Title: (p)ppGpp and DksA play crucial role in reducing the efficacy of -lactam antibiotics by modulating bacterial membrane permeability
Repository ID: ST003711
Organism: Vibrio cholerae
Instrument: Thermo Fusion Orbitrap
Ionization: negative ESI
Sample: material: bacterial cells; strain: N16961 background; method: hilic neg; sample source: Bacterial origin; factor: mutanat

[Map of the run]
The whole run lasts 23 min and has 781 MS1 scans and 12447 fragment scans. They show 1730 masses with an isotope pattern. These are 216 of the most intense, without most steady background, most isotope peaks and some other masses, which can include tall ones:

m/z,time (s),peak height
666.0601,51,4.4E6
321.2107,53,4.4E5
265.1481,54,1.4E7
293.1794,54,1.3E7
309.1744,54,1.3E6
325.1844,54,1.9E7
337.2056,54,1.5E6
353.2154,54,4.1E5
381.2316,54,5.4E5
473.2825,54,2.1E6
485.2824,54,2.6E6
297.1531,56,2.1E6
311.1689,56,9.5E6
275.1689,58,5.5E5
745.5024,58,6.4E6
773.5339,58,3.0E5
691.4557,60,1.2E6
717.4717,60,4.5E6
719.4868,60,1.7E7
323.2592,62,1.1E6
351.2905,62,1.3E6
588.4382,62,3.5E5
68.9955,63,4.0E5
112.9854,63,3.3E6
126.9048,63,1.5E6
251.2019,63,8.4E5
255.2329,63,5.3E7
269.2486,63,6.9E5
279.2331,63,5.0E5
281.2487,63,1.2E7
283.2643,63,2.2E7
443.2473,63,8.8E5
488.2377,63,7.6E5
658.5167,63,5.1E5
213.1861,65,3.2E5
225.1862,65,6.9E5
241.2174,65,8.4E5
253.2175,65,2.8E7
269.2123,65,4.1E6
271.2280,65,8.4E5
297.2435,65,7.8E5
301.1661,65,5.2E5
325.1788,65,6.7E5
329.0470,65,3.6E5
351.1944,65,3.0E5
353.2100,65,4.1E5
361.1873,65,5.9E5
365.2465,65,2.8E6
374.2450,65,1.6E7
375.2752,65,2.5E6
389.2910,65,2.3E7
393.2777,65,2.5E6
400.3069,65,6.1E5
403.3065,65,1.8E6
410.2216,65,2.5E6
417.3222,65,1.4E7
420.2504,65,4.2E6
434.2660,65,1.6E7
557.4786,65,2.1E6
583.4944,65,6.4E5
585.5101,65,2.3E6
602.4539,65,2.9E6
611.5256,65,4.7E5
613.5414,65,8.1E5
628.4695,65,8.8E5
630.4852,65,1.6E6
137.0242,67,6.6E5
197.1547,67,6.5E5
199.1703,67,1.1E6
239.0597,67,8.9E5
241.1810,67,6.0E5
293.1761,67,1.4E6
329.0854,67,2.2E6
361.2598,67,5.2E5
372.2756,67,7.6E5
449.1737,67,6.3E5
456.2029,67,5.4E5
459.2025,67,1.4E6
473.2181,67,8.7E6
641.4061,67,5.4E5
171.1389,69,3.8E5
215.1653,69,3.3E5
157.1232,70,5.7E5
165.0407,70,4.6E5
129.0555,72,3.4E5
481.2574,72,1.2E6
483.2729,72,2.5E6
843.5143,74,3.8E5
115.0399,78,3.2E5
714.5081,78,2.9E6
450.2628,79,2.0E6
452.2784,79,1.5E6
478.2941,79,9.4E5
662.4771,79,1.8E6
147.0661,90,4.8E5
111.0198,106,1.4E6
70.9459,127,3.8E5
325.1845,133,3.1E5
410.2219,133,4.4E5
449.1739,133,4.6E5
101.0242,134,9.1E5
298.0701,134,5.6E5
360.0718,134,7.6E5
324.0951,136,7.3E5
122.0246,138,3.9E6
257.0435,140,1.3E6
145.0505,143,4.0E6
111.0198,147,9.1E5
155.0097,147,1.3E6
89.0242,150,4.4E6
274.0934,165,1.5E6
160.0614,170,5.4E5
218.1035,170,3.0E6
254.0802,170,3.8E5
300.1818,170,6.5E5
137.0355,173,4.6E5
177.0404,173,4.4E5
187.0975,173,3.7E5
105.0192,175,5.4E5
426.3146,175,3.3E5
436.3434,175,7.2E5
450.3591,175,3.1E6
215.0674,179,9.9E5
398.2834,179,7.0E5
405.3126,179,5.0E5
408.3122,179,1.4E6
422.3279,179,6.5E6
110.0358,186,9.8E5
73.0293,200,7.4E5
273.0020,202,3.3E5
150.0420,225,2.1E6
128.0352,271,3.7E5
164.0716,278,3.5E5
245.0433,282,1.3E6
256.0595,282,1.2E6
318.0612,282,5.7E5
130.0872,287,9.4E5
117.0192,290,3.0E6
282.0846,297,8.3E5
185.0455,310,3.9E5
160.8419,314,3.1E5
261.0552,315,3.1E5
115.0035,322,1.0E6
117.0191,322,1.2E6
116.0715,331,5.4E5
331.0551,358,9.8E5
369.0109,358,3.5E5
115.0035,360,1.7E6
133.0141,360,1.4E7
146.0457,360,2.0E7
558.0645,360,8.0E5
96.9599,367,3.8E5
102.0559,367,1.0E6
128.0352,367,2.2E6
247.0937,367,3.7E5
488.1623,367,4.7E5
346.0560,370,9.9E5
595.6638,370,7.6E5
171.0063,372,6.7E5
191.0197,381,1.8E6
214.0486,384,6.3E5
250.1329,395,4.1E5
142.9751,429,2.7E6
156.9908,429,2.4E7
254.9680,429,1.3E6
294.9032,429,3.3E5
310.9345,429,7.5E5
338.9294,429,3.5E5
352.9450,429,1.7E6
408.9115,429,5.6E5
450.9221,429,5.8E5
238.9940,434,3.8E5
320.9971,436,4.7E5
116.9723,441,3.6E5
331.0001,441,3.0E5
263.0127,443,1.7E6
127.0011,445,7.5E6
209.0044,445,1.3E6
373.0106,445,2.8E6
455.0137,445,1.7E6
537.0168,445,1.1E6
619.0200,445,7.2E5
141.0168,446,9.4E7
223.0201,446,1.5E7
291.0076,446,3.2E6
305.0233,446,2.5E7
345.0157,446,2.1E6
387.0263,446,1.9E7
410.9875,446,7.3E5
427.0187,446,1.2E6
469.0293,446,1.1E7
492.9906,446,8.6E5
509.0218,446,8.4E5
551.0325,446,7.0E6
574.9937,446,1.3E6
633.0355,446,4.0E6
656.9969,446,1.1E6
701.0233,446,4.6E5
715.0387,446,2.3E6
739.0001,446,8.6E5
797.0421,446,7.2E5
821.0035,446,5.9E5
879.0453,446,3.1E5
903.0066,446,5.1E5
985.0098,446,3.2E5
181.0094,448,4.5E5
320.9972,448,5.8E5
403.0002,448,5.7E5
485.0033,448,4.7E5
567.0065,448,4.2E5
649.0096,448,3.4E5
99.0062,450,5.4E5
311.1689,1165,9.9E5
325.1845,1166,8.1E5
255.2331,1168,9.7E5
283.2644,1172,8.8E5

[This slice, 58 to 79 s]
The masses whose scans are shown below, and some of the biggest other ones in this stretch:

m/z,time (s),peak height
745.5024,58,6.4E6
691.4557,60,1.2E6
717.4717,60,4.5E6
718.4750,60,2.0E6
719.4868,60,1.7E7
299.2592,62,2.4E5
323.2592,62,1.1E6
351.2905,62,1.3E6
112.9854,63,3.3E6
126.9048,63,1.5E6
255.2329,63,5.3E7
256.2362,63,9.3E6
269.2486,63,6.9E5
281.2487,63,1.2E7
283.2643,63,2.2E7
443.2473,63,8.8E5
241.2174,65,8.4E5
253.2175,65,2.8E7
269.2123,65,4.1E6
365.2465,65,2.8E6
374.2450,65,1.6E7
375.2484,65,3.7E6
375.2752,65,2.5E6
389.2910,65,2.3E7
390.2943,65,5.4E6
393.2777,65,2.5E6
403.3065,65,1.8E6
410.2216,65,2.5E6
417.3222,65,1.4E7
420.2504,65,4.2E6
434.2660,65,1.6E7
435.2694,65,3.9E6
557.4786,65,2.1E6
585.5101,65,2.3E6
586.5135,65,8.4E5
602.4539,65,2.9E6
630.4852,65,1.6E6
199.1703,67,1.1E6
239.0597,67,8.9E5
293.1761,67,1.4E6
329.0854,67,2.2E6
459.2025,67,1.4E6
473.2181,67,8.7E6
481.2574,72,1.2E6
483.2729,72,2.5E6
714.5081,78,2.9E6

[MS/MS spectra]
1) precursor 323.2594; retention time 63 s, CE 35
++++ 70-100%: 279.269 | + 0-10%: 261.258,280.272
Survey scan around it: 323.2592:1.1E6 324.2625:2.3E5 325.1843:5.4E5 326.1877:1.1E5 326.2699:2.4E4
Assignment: Likely formula C20H36O3 ([M-H]-, ion C20H35O3-).
Annotated peaks: 261.258 C19H33- (loss of CH2O3); 279.269 C19H35O- (loss of CO2)

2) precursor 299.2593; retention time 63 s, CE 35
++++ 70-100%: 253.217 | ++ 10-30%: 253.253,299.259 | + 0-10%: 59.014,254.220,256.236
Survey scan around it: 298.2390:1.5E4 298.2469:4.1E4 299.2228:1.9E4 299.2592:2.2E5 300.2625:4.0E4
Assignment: The ion is C18H35O3-. Likely class: Fatty Acyls.
Annotated peaks: 59.014 C2H3O2-; 253.217 C16H29O2- (loss of C2H6O); 253.253 C17H33O- (loss of CH2O2); 299.259 precursor

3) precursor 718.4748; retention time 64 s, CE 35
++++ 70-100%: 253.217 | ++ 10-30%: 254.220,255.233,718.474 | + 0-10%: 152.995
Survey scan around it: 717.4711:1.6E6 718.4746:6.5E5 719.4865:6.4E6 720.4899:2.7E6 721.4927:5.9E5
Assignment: Ion formula probably C38H70O10P-.

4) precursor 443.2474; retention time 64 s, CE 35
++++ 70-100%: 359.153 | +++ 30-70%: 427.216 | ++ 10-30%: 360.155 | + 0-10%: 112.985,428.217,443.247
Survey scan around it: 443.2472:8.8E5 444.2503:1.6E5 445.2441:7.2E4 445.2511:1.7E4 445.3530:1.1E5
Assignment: Ion C23H39O6S-; neutral C23H40O6S, RDBE 4; structure open.
Annotated peaks: 359.153 C17H27O6S- (loss of C6H12); 427.216 C22H35O6S- (loss of CH4); 443.247 precursor

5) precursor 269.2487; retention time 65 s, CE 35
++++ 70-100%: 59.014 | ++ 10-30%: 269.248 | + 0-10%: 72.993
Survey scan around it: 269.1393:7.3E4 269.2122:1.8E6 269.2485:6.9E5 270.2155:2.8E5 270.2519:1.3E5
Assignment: The ion is C17H33O2-.
Annotated peaks: 59.014 C2H3O2-; 269.248 precursor

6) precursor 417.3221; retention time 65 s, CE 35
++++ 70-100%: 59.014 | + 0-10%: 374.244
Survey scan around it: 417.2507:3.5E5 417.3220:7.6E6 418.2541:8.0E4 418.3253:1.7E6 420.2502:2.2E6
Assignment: The ion is C23H45O6-.
Annotated peaks: 59.014 C2H3O2-

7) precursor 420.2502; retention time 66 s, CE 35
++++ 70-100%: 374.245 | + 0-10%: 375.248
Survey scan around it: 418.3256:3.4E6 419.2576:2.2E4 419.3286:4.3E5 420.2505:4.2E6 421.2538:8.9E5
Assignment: Ion formula probably C22H34N3O5-. Likely class: Benzene and substituted derivatives.
Annotated peaks: 374.245 C21H32N3O3- (loss of CH2O2)

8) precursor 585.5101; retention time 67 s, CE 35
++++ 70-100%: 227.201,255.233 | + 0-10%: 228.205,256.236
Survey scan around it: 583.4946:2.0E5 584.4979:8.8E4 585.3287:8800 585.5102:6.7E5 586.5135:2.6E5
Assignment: Formula only (level 4): ion C35H69O6-; adduct uncertain.
Annotated peaks: 227.201 C14H27O2-; 255.233 C16H31O2-

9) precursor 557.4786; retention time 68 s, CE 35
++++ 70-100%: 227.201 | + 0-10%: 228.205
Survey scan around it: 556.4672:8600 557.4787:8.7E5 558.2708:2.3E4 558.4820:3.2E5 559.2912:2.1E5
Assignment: Ion formula probably C33H65O6-. This ion alone may not settle the call.
Annotated peaks: 227.201 C14H27O2-

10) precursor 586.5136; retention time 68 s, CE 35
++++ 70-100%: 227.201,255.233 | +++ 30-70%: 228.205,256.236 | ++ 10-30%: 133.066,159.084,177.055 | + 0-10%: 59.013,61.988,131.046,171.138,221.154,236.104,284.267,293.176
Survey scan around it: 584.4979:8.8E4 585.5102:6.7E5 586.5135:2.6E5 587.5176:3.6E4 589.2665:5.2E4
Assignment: Not annotated.

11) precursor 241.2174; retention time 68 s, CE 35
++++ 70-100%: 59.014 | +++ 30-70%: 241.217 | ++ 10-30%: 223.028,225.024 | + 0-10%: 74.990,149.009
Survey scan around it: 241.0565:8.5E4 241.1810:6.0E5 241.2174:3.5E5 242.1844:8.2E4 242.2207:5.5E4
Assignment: Likely formula C15H30O2 ([M-H]-, ion C15H29O2-). Likely class: Fatty Acyls.
Structure candidates for C15H30O2 [M-H]-, most likely first: Methyl tetradecanoate, CCCCCCCCCCCCCC(=O)OC (20%); Isopropyl dodecanoate, CCCCCCCCCCCC(=O)OC(C)C (15%); propionyl dodecanoate, CCCCCCCCCCCC(=O)OCCC (9%); Tridecyl acetate, CCCCCCCCCCCCCOC(C)=O (8%); 10-methyldodecyl acetate, CCC(C)CCCCCCCCCOC(C)=O (5%); other (43%)
Annotated peaks: 59.014 C2H3O2- (loss of C13H26); 241.217 precursor

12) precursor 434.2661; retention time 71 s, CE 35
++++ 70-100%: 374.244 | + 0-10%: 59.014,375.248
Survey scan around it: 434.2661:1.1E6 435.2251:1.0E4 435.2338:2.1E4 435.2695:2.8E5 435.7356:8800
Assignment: Likely formula C21H33N3O3 ([M+CH3COO]-, ion C23H36N3O5-). Likely class: Benzene and substituted derivatives.
Structure candidates for C21H33N3O3 [M+CH3COO]-, most likely first: CC(C)(C)C(=O)Nc1cc(NC(=O)C(C)(C)C)cc(NC(=O)C(C)(C)C)c1 (31%); N-[3,5-bis(3-methylbutanoylamino)phenyl]-3-methylbutanamide, CC(C)CC(=O)Nc1cc(NC(=O)CC(C)C)cc(NC(=O)CC(C)C)c1 (4%); other (65%)
Annotated peaks: 59.014 C2H3O2-; 374.244 C21H32N3O3- (loss of C2H4O2)

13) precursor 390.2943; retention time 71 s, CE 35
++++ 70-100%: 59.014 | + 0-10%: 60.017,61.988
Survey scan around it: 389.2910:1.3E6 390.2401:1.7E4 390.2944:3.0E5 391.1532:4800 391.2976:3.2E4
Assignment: The ion is C21H41O6-. What was isolated is the M+1 isotope of that ion.

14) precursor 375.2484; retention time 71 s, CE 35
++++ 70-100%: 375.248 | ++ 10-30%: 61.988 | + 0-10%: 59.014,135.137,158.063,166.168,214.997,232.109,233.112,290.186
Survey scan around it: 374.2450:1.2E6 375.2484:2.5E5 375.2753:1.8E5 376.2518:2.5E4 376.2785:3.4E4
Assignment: Ion formula probably C21H32N3O3-. What was isolated is the M+1 isotope of that ion.

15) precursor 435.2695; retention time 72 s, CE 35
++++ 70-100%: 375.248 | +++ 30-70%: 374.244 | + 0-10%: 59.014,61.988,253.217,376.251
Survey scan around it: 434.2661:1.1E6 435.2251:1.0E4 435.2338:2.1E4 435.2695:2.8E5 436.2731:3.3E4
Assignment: Ion formula probably C23H36N3O5-. What was isolated is the M+1 isotope of that ion.

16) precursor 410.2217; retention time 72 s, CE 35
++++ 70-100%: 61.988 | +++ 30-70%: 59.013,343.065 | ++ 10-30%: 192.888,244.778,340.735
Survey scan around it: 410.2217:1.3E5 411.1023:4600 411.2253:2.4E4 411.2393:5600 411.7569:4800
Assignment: Elutes with scan 12, and the two masses fit one molecule, C21H33N3O3, as [M+CH3COO]- there and [M+Cl]- here. That would make the ion C21H33ClN3O3-.
Annotated peaks: 59.013 C2H3O2-

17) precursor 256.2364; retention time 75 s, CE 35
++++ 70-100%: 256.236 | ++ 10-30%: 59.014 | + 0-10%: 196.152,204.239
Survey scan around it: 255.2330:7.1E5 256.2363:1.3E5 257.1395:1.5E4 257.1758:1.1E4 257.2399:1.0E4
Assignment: Likely formula C16H32O2 ([M-H]-, ion C16H31O2-). What was isolated is the M+1 isotope of that ion.

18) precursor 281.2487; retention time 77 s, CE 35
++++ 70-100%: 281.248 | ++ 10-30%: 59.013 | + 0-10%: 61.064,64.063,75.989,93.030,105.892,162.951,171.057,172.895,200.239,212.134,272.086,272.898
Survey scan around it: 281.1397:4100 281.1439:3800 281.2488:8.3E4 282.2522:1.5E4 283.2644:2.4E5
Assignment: Ion formula probably C18H33O2-. Possibly formed in the source.

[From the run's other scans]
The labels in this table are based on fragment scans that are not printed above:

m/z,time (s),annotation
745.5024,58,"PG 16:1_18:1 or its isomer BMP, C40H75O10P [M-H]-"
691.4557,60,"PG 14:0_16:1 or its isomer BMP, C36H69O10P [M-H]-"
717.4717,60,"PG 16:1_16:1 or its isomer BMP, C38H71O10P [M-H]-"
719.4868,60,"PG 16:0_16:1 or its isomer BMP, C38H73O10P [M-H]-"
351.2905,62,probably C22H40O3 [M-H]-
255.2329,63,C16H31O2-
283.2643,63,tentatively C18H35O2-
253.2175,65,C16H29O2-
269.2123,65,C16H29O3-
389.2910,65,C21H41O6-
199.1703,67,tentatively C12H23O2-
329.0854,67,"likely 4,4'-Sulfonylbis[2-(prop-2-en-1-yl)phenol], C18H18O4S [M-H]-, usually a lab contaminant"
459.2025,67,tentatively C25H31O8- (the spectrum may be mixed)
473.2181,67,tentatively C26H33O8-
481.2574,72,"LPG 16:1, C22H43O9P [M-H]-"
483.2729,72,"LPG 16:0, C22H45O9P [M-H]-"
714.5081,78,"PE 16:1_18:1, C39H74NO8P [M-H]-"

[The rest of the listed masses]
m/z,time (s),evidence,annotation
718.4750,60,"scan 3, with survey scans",probably an isotope peak of 717.4717
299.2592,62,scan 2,C18H35O3-
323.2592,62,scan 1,probably C20H36O3 [M-H]-
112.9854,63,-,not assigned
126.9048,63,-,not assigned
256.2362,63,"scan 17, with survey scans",probably an isotope peak of 255.2329
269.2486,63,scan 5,C17H33O2-
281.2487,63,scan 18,tentatively C18H33O2-
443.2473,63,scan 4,C23H39O6S-
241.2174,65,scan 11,probably C15H30O2 [M-H]-
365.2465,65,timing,probably [M+Cl]- of the molecule that gives 389.2910 (C19H38O4)
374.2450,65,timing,probably [M-H]- of the molecule that gives 434.2660 (C21H33N3O3)
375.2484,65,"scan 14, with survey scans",probably an isotope peak of 374.2450
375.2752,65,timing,probably [M+HCOO]- of the molecule that gives 389.2910 (C19H38O4)
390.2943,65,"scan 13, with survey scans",probably an isotope peak of 389.2910
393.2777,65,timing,probably [M+Cl]- of the molecule that gives 417.3222 (C21H42O4)
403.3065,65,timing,probably [M+HCOO]- of the molecule that gives 417.3222 (C21H42O4)
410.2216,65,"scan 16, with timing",probably [M+Cl]- of the molecule that gives 434.2660 (C21H33N3O3)
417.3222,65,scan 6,"C23H45O6-, which with 403.3065 and 393.2777 fits [M+CH3COO]- of C21H42O4"
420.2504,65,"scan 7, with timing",probably [M+HCOO]- of the molecule that gives 434.2660 (C21H33N3O3)
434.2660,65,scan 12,probably C21H33N3O3 [M+CH3COO]-
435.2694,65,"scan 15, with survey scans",probably an isotope peak of 434.2660
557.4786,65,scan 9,tentatively C33H65O6-
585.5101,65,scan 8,C35H69O6-
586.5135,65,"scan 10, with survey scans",probably an isotope peak of 585.5101
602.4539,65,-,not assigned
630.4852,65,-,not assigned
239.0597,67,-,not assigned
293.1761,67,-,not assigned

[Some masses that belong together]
- At 65 s, 4 masses probably come from one molecule, C21H33N3O3: 434.2660 [M+CH3COO]-, 374.2450 [M-H]-, 420.2504 [M+HCOO]- and 410.2216 [M+Cl]-.
- At 65 s, 3 masses probably come from one molecule, C21H42O4: 417.3222 [M+CH3COO]-, 403.3065 [M+HCOO]- and 393.2777 [M+Cl]-.
- At 65 s, 3 masses probably come from one molecule, C19H38O4: 389.2910 [M+CH3COO]-, 375.2752 [M+HCOO]- and 365.2465 [M+Cl]-.